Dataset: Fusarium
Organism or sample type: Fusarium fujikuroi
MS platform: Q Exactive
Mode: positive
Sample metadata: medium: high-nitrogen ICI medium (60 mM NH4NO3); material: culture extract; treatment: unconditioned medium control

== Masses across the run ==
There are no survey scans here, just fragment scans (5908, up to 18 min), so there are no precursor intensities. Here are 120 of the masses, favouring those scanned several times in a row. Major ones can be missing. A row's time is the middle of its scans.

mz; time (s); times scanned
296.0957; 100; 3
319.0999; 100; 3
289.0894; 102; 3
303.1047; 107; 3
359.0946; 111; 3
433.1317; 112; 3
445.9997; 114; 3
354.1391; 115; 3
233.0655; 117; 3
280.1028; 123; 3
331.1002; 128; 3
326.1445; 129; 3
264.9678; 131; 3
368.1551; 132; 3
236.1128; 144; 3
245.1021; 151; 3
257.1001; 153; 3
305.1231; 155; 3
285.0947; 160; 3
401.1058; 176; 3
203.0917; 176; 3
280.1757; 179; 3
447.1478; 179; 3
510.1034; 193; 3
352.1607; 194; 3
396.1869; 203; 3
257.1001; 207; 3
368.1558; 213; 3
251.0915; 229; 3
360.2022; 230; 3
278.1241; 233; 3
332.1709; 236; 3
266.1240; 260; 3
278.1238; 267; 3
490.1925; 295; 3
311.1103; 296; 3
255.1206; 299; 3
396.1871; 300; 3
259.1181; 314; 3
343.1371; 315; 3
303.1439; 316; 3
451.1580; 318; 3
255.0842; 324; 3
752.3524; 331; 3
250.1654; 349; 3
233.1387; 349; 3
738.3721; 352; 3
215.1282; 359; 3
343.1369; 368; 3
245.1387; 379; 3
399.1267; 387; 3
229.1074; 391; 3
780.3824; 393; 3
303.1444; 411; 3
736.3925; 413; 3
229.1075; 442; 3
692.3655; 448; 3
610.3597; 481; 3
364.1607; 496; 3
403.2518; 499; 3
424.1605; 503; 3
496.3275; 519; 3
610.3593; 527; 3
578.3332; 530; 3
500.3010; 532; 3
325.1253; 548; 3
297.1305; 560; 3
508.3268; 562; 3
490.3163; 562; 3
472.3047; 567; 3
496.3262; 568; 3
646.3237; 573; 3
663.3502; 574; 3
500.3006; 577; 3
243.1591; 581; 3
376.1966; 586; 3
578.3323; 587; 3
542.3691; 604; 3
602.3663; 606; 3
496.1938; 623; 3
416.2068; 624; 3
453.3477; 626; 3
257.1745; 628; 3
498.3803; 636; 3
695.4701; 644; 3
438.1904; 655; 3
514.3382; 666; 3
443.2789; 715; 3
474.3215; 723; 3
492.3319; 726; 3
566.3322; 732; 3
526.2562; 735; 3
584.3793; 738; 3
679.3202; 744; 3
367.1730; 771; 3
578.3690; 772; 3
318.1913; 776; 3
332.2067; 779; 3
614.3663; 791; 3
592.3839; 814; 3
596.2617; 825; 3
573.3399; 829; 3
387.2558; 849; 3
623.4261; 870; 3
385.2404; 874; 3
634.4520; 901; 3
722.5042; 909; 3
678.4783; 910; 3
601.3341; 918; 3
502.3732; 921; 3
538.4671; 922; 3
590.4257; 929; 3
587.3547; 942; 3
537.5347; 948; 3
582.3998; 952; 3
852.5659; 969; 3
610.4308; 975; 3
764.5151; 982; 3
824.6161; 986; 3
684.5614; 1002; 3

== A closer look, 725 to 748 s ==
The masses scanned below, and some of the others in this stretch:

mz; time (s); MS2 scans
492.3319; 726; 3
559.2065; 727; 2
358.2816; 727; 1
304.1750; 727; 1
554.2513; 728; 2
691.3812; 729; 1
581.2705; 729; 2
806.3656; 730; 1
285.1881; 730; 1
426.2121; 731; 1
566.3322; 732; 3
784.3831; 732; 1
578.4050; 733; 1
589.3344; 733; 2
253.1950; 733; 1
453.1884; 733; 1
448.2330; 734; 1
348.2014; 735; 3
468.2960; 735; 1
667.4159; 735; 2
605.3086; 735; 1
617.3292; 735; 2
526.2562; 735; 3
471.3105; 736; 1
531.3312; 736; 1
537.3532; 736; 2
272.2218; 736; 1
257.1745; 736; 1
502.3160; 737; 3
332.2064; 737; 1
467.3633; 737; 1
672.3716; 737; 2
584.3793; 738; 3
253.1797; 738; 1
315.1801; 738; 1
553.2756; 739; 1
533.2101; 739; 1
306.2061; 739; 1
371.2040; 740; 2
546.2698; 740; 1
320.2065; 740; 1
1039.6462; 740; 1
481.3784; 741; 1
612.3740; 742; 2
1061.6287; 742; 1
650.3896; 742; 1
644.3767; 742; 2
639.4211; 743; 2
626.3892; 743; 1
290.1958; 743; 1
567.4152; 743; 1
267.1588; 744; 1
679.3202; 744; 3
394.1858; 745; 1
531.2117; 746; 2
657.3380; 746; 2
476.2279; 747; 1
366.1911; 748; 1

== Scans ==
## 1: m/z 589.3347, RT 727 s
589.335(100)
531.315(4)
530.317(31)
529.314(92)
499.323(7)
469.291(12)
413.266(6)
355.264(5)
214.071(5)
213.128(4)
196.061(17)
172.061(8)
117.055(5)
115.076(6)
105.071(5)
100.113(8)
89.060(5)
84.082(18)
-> Neutral losses: C2H4O2 to 529.314. Small ions: 117.055 C5H9O3+, 115.076 C6H11O2+, 105.071 C8H9+, 100.113 C6H14N+, 89.060 C4H9O2+, 84.082 C5H10N+.

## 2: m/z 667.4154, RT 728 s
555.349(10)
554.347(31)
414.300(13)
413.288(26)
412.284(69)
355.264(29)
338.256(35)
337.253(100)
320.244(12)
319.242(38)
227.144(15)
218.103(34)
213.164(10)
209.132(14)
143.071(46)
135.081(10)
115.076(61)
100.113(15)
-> C35H59N2O10+; most likely C35H55NO10 as [M+NH4]+. No structure assigned. Likely class: Steroids and steroid derivatives.
Assigned peaks:
  414.300 C26H40NO3+
  412.284 C26H38NO3+
  355.264 C24H35O2+
  337.253 C24H33O+
  319.242 C24H31+
  227.144 C16H19O+
  218.103 C9H16NO5+
  213.164 C16H21+
  209.132 C16H17+
  135.081 C9H11O+
  115.076 C6H11O2+
  100.113 C6H14N+

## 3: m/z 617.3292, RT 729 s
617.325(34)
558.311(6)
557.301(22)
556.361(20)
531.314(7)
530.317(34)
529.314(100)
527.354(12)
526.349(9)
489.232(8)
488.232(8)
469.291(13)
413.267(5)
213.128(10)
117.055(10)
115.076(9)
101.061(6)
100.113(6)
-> Small ions: 117.055 C5H9O3+, 115.076 C6H11O2+, 101.061 C5H9O2+, 100.113 C6H14N+.

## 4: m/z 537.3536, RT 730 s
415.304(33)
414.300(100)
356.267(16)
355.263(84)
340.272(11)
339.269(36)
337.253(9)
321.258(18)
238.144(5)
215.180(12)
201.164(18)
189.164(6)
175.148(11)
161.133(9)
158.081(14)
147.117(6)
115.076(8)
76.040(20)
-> [M+H]+ of C29H48N2O7; probably CC(CCC(=O)NCC(=O)O)C1CCC2C3C(O)CC4CC(NC(CO)C(=O)O)CCC4(C)C3CCC12C or a near isomer. Likely class: Steroids and steroid derivatives.
Assigned peaks:
  414.300 C26H40NO3+
  355.263 C24H35O2+
  339.269 C24H35O+
  238.144 C13H20NO3+
  215.180 C16H23+
  201.164 C15H21+
  189.164 C14H21+
  175.148 C13H19+
  161.133 C12H17+
  158.081 C7H12NO3+
  147.117 C11H15+
  115.076 C6H11O2+
  76.040 C2H6NO2+

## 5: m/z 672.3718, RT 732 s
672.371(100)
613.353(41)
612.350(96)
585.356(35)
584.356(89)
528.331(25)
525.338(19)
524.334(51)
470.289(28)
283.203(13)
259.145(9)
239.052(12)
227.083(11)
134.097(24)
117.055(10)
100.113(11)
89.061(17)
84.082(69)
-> Appears at about the same time as scan 2, and together they fit one molecule, C35H55NO10, as [M+NH4]+ there and [M+Na]+ here. That would make the ion C35H55NNaO10+.
Assigned peaks:
  672.371 C35H55NNaO10+ (precursor)
  612.350 C33H51NNaO8+
  585.356 C30H51NO10+•
  584.356 C32H51NNaO7+
  470.289 C26H41NNaO5+
  239.052 C9H12NaO6+
  134.097 C9H12N+
  117.055 C5H9O3+
  100.113 C6H14N+
  84.082 C5H10N+

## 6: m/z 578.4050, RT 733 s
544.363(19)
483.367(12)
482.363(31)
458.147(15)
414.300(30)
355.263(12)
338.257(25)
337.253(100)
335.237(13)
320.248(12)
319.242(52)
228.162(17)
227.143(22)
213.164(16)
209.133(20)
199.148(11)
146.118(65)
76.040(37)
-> C33H56NO7+; most likely C33H55NO7 as [M+H]+. No structure assigned.

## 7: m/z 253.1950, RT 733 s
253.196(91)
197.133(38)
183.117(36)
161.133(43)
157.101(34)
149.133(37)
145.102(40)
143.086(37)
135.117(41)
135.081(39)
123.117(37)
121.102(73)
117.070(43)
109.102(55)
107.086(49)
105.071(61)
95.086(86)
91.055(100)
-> Neutral losses: C4H8 to 197.133. Small ions: 161.133 C12H17+, 157.101 C12H13+, 149.133 C11H17+, 145.102 C11H13+, 143.086 C11H11+, 135.117 C10H15+, 123.117 C9H15+, 121.102 C9H13+, 117.070 C9H9+, 109.102 C8H13+, 107.086 C8H11+, 105.071 C8H9+, 95.086 C7H11+, 91.055 C7H7+.

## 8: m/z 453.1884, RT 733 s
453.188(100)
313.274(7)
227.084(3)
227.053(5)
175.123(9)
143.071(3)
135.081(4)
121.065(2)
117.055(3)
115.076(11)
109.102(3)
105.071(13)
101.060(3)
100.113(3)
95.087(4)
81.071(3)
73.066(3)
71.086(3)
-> Small ions: 121.065 C8H9O+, 117.055 C5H9O3+, 109.102 C8H13+, 105.071 C8H9+, 101.060 C5H9O2+, 100.113 C6H14N+, 95.087 C7H11+, 81.071 C6H9+, 73.066 C4H9O+, 71.086 C5H11+.

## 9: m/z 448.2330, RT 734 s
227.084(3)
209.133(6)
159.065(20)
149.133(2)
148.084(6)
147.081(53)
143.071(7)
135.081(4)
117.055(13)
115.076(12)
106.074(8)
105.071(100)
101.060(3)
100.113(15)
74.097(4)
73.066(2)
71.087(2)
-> Small ions: 117.055 C5H9O3+, 105.071 C8H9+, 100.113 C6H14N+.

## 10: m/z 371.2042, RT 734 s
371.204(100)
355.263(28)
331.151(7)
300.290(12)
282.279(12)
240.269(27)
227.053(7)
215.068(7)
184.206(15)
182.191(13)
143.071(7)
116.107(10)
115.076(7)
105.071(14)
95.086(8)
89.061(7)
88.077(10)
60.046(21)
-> Best ion formula, uncertain: C17H32NaO7+. This ion alone may not settle the call. Much of the strong signal is not assigned to this ion.

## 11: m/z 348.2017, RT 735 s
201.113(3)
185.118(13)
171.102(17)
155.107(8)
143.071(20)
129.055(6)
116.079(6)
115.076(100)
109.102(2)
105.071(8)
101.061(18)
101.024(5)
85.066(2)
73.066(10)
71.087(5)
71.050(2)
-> C16H30NO7+; most likely C16H26O7 as [M+NH4]+. No structure assigned.
Assigned peaks:
  185.118 C10H17O3+
  171.102 C9H15O3+
  155.107 C9H15O2+
  129.055 C6H9O3+
  115.076 C6H11O2+
  105.071 C8H9+
  101.061 C5H9O2+
  101.024 C4H5O3+
  73.066 C4H9O+
  71.087 C5H11+

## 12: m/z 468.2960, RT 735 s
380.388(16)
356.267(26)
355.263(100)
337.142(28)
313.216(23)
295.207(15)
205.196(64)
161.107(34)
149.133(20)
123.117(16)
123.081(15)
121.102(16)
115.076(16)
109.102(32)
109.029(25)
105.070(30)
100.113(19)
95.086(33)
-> C25H42NO7+; most likely C25H38O7 as [M+NH4]+. No structure assigned.
Assigned peaks:
  355.263 C24H35O2+
  205.196 C15H25+
  149.133 C11H17+
  123.117 C9H15+
  123.081 C8H11O+
  121.102 C9H13+
  115.076 C6H11O2+
  109.102 C8H13+
  109.029 C6H5O2+
  105.070 C8H9+
  95.086 C7H11+

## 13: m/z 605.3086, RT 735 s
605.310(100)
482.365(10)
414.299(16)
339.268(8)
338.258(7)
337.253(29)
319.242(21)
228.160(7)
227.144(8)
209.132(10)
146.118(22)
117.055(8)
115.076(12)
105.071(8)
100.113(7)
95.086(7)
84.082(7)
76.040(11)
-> Small ions: 117.055 C5H9O3+, 115.076 C6H11O2+, 105.071 C8H9+, 100.113 C6H14N+, 95.086 C7H11+, 84.082 C5H10N+, 76.040 C2H6NO2+.

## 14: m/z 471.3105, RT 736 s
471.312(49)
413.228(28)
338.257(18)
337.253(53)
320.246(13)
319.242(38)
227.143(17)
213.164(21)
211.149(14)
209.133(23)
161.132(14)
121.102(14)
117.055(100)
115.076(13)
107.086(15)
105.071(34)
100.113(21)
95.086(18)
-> C29H43O5+; most likely C29H46O7 as [M+H-2H2O]+. No structure assigned.
Assigned peaks:
  471.312 C29H43O5+ (precursor)
  337.253 C24H33O+
  319.242 C24H31+
  227.143 C16H19O+
  213.164 C16H21+
  211.149 C16H19+
  209.133 C16H17+
  161.132 C12H17+
  121.102 C9H13+
  117.055 C5H9O3+
  115.076 C6H11O2+
  107.086 C8H11+
  105.071 C8H9+
  95.086 C7H11+

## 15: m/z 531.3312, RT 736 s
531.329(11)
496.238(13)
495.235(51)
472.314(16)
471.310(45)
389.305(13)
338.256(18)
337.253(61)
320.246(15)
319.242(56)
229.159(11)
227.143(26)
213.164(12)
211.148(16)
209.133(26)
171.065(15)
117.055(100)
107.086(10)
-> Best ion formula, uncertain: C31H47O7+.
Assigned peaks:
  531.329 C31H47O7+ (precursor)
  471.310 C29H43O5+
  389.305 C25H41O3+
  337.253 C24H33O+
  319.242 C24H31+
  229.159 C16H21O+
  227.143 C16H19O+
  213.164 C16H21+
  211.148 C16H19+
  209.133 C16H17+
  171.065 C8H11O4+
  117.055 C5H9O3+
  107.086 C8H11+

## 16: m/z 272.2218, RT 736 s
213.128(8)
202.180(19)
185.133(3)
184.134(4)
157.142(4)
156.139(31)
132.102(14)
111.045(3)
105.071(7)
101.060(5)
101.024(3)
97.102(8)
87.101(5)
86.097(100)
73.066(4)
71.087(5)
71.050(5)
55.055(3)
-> C15H30NO3+; most likely C15H29NO3 as [M+H]+. No structure assigned. Likely class: Carboxylic acids and derivatives.
Assigned peaks:
  202.180 C11H24NO2+
  184.134 C10H18NO2+
  156.139 C9H18NO+
  132.102 C6H14NO2+
  105.071 C8H9+
  101.060 C5H9O2+
  97.102 C7H13+
  86.097 C5H12N+
  71.087 C5H11+
  71.050 C4H7O+

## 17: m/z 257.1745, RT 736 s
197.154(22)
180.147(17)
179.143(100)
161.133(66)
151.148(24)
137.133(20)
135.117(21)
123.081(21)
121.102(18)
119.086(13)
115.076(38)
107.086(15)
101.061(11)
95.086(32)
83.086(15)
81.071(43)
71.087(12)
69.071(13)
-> C14H25O4+; most likely C14H24O4 as [M+H]+. No structure assigned.
Assigned peaks:
  197.154 C12H21O2+
  179.143 C12H19O+
  161.133 C12H17+
  151.148 C11H19+
  137.133 C10H17+
  135.117 C10H15+
  123.081 C8H11O+
  121.102 C9H13+
  119.086 C9H11+
  115.076 C6H11O2+
  107.086 C8H11+
  101.061 C5H9O2+
  95.086 C7H11+
  83.086 C6H11+
  81.071 C6H9+
  71.087 C5H11+
  69.071 C5H9+

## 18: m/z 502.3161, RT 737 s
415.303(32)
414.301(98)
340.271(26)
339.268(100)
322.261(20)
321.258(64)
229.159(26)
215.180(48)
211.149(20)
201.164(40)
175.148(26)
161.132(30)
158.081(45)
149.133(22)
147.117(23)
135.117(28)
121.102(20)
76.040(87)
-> Best ion formula, uncertain: C29H44NO6+. This ion alone may not settle the call.
Assigned peaks:
  414.301 C26H40NO3+
  339.268 C24H35O+
  321.258 C24H33+
  229.159 C16H21O+
  215.180 C16H23+
  211.149 C16H19+
  201.164 C15H21+
  175.148 C13H19+
  161.132 C12H17+
  158.081 C7H12NO3+
  149.133 C11H17+
  147.117 C11H15+
  135.117 C10H15+
  121.102 C9H13+
  76.040 C2H6NO2+

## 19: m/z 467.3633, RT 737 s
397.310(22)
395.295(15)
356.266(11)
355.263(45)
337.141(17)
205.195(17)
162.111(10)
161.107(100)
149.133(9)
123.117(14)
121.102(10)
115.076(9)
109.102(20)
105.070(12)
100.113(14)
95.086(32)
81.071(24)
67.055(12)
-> Candidate ion formulas, none certain: C30H47N2O2+ 0.53. If right, neutral C30H46N2O2, [M+H]+. Assuming C30H47N2O2+: fragments: 397.310 C27H41O2+, 395.295 C27H39O2+, 355.263 C24H35O2+, 205.195 C15H25+, 161.107 C10H13N2+, 149.133 C11H17+, 123.117 C9H15+, 121.102 C9H13+, 115.076 C6H11O2+, 109.102 C8H13+, 105.070 C8H9+, 100.113 C6H14N+, 95.086 C7H11+, 81.071 C6H9+, 67.055 C5H7+.

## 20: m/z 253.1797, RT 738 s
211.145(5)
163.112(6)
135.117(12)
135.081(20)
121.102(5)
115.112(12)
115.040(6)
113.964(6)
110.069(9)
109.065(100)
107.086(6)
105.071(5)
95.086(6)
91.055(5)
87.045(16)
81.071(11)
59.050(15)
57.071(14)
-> C15H25O3+; most likely C15H24O3 as [M+H]+. No structure assigned.
Assigned peaks:
  163.112 C11H15O+
  135.117 C10H15+
  135.081 C9H11O+
  121.102 C9H13+
  115.112 C7H15O+
  115.040 C5H7O3+
  109.065 C7H9O+
  107.086 C8H11+
  105.071 C8H9+
  95.086 C7H11+
  91.055 C7H7+
  87.045 C4H7O2+
  81.071 C6H9+
  59.050 C3H7O+
  57.071 C4H9+

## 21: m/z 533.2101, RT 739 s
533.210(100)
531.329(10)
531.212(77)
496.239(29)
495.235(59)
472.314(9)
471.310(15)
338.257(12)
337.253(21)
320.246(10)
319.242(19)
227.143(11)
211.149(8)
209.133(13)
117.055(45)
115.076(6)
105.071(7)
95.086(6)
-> Small ions: 117.055 C5H9O3+, 105.071 C8H9+, 95.086 C7H11+.

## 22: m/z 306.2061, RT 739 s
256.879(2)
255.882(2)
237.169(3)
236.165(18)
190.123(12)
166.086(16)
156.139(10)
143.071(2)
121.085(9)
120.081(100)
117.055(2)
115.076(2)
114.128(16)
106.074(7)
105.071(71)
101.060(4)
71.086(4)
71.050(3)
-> C18H28NO3+; most likely C18H27NO3 as [M+H]+. No structure assigned. Likely class: Carboxylic acids and derivatives.
Assigned peaks:
  236.165 C14H22NO2+
  190.123 C12H16NO+
  166.086 C9H12NO2+
  156.139 C9H18NO+
  120.081 C8H10N+
  114.128 C7H16N+
  105.071 C8H9+

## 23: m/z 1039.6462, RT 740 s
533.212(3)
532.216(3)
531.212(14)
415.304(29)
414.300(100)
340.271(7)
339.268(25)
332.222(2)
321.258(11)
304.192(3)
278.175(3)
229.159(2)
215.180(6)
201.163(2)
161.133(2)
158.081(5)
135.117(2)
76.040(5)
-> C58H91N2O14+; most likely C29H45NO7 as [2M+H]+. No structure assigned. This ion alone may not settle the call.
Assigned peaks:
  414.300 C26H40NO3+
  339.268 C24H35O+
  321.258 C24H33+
  215.180 C16H23+
  158.081 C7H12NO3+
  76.040 C2H6NO2+

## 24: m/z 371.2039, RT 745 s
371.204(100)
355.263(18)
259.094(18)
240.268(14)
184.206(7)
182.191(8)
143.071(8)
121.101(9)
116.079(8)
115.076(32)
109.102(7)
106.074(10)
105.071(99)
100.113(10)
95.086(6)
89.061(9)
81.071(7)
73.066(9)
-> C17H32NaO7+; most likely C17H32O7 as [M+Na]+. No structure assigned. This ion alone may not settle the call.
Assigned peaks:
  371.204 C17H32NaO7+ (precursor)
  121.101 C9H13+
  115.076 C6H11O2+
  109.102 C8H13+
  105.071 C8H9+
  95.086 C7H11+
  89.061 C4H9O2+
  81.071 C6H9+
  73.066 C4H9O+

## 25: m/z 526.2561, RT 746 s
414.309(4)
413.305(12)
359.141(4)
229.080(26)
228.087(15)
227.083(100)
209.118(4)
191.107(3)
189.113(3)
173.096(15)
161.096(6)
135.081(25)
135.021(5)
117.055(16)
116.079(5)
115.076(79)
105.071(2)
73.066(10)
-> C27H41ClNO7+; most likely C27H37ClO7 as [M+NH4]+. No structure assigned. Likely class: Benzene and substituted derivatives.
Assigned peaks:
  227.083 C12H16ClO2+
  173.096 C12H13O+
  161.096 C11H13O+
  135.081 C9H11O+
  135.021 C5H8ClO2+
  117.055 C5H9O3+
  115.076 C6H11O2+
  73.066 C4H9O+

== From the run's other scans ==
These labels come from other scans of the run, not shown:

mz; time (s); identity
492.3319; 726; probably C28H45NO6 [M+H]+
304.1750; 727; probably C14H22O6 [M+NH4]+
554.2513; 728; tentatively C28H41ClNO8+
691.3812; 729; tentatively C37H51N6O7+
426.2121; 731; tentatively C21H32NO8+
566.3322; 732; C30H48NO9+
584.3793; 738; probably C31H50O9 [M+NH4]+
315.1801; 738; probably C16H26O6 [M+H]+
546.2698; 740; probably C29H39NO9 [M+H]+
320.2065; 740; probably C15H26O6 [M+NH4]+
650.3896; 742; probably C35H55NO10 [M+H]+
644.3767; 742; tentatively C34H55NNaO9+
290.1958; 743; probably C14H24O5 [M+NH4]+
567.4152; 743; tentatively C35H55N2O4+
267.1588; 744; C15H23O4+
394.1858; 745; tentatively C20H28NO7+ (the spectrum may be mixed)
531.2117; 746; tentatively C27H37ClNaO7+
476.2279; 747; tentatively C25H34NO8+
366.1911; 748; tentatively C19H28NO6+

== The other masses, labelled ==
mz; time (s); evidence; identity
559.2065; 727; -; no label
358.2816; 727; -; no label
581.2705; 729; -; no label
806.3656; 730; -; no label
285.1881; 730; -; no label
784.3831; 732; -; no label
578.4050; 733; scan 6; probably C33H55NO7 [M+H]+
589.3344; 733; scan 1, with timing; probably [M+Na]+ of the molecule that gives 584.3793 (C31H50O9)
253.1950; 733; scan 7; no label
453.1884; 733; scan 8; no label
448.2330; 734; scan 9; no label
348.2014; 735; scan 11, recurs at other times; probably C16H26O7 [M+NH4]+ (perhaps background, or a peak's tail)
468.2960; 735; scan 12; probably C25H38O7 [M+NH4]+
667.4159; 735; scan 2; probably C35H55NO10 [M+NH4]+
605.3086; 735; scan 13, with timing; probably [M+K]+ of the molecule that gives 584.3793 (C31H50O9)
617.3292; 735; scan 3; no label
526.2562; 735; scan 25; probably C27H37ClO7 [M+NH4]+
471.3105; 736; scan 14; probably C29H46O7 [M+H-2H2O]+
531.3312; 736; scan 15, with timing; probably [M+H-2H2O]+ of the molecule that gives 584.3793 (C31H50O9)
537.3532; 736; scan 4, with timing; likely CC(CCC(=O)NCC(=O)O)C1CCC2C3C(O)CC4CC(NC(CO)C(=O)O)CCC4(C)C3CCC12C or an isomer, C29H48N2O7 [M+H]+, though it may just be [M+NH4]+ of the molecule that gives 1039.6462 (C29H45NO7)
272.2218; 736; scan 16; probably C15H29NO3 [M+H]+
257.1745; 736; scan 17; probably C14H24O4 [M+H]+
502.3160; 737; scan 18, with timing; probably [M+H-H2O]+ of the molecule that gives 1039.6462 (C29H45NO7)
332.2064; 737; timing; probably [M+NH4]+ of the molecule that gives 315.1801 (C16H26O6)
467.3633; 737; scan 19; no label
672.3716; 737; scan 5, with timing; probably [M+Na]+ of the molecule that gives 667.4159 (C35H55NO10)
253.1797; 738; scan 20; probably C15H24O3 [M+H]+
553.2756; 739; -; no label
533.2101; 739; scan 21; no label
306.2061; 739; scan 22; probably C18H27NO3 [M+H]+
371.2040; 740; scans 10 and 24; probably C17H32O7 [M+Na]+
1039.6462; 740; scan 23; probably C29H45NO7 [2M+H]+
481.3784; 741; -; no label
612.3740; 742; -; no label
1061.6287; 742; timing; probably [2M+Na]+ of the molecule that gives 1039.6462 (C29H45NO7)
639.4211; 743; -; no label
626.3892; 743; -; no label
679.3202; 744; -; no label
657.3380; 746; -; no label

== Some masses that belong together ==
- At 735 s, 2 masses probably come from one molecule, C35H55NO10: 667.4159 [M+NH4]+ and 672.3716 [M+Na]+.
- At 738 s, 4 masses probably come from one molecule, C31H50O9: 584.3793 [M+NH4]+, 589.3344 [M+Na]+, 605.3086 [M+K]+ and 531.3312 [M+H-2H2O]+.
- At 738 s, 2 masses probably come from one molecule, C16H26O6: 315.1801 [M+H]+ and 332.2064 [M+NH4]+.
- At 740 s, 3 masses probably come from one molecule, C29H45NO7: 1039.6462 [2M+H]+, 502.3160 [M+H-H2O]+ and 1061.6287 [2M+Na]+.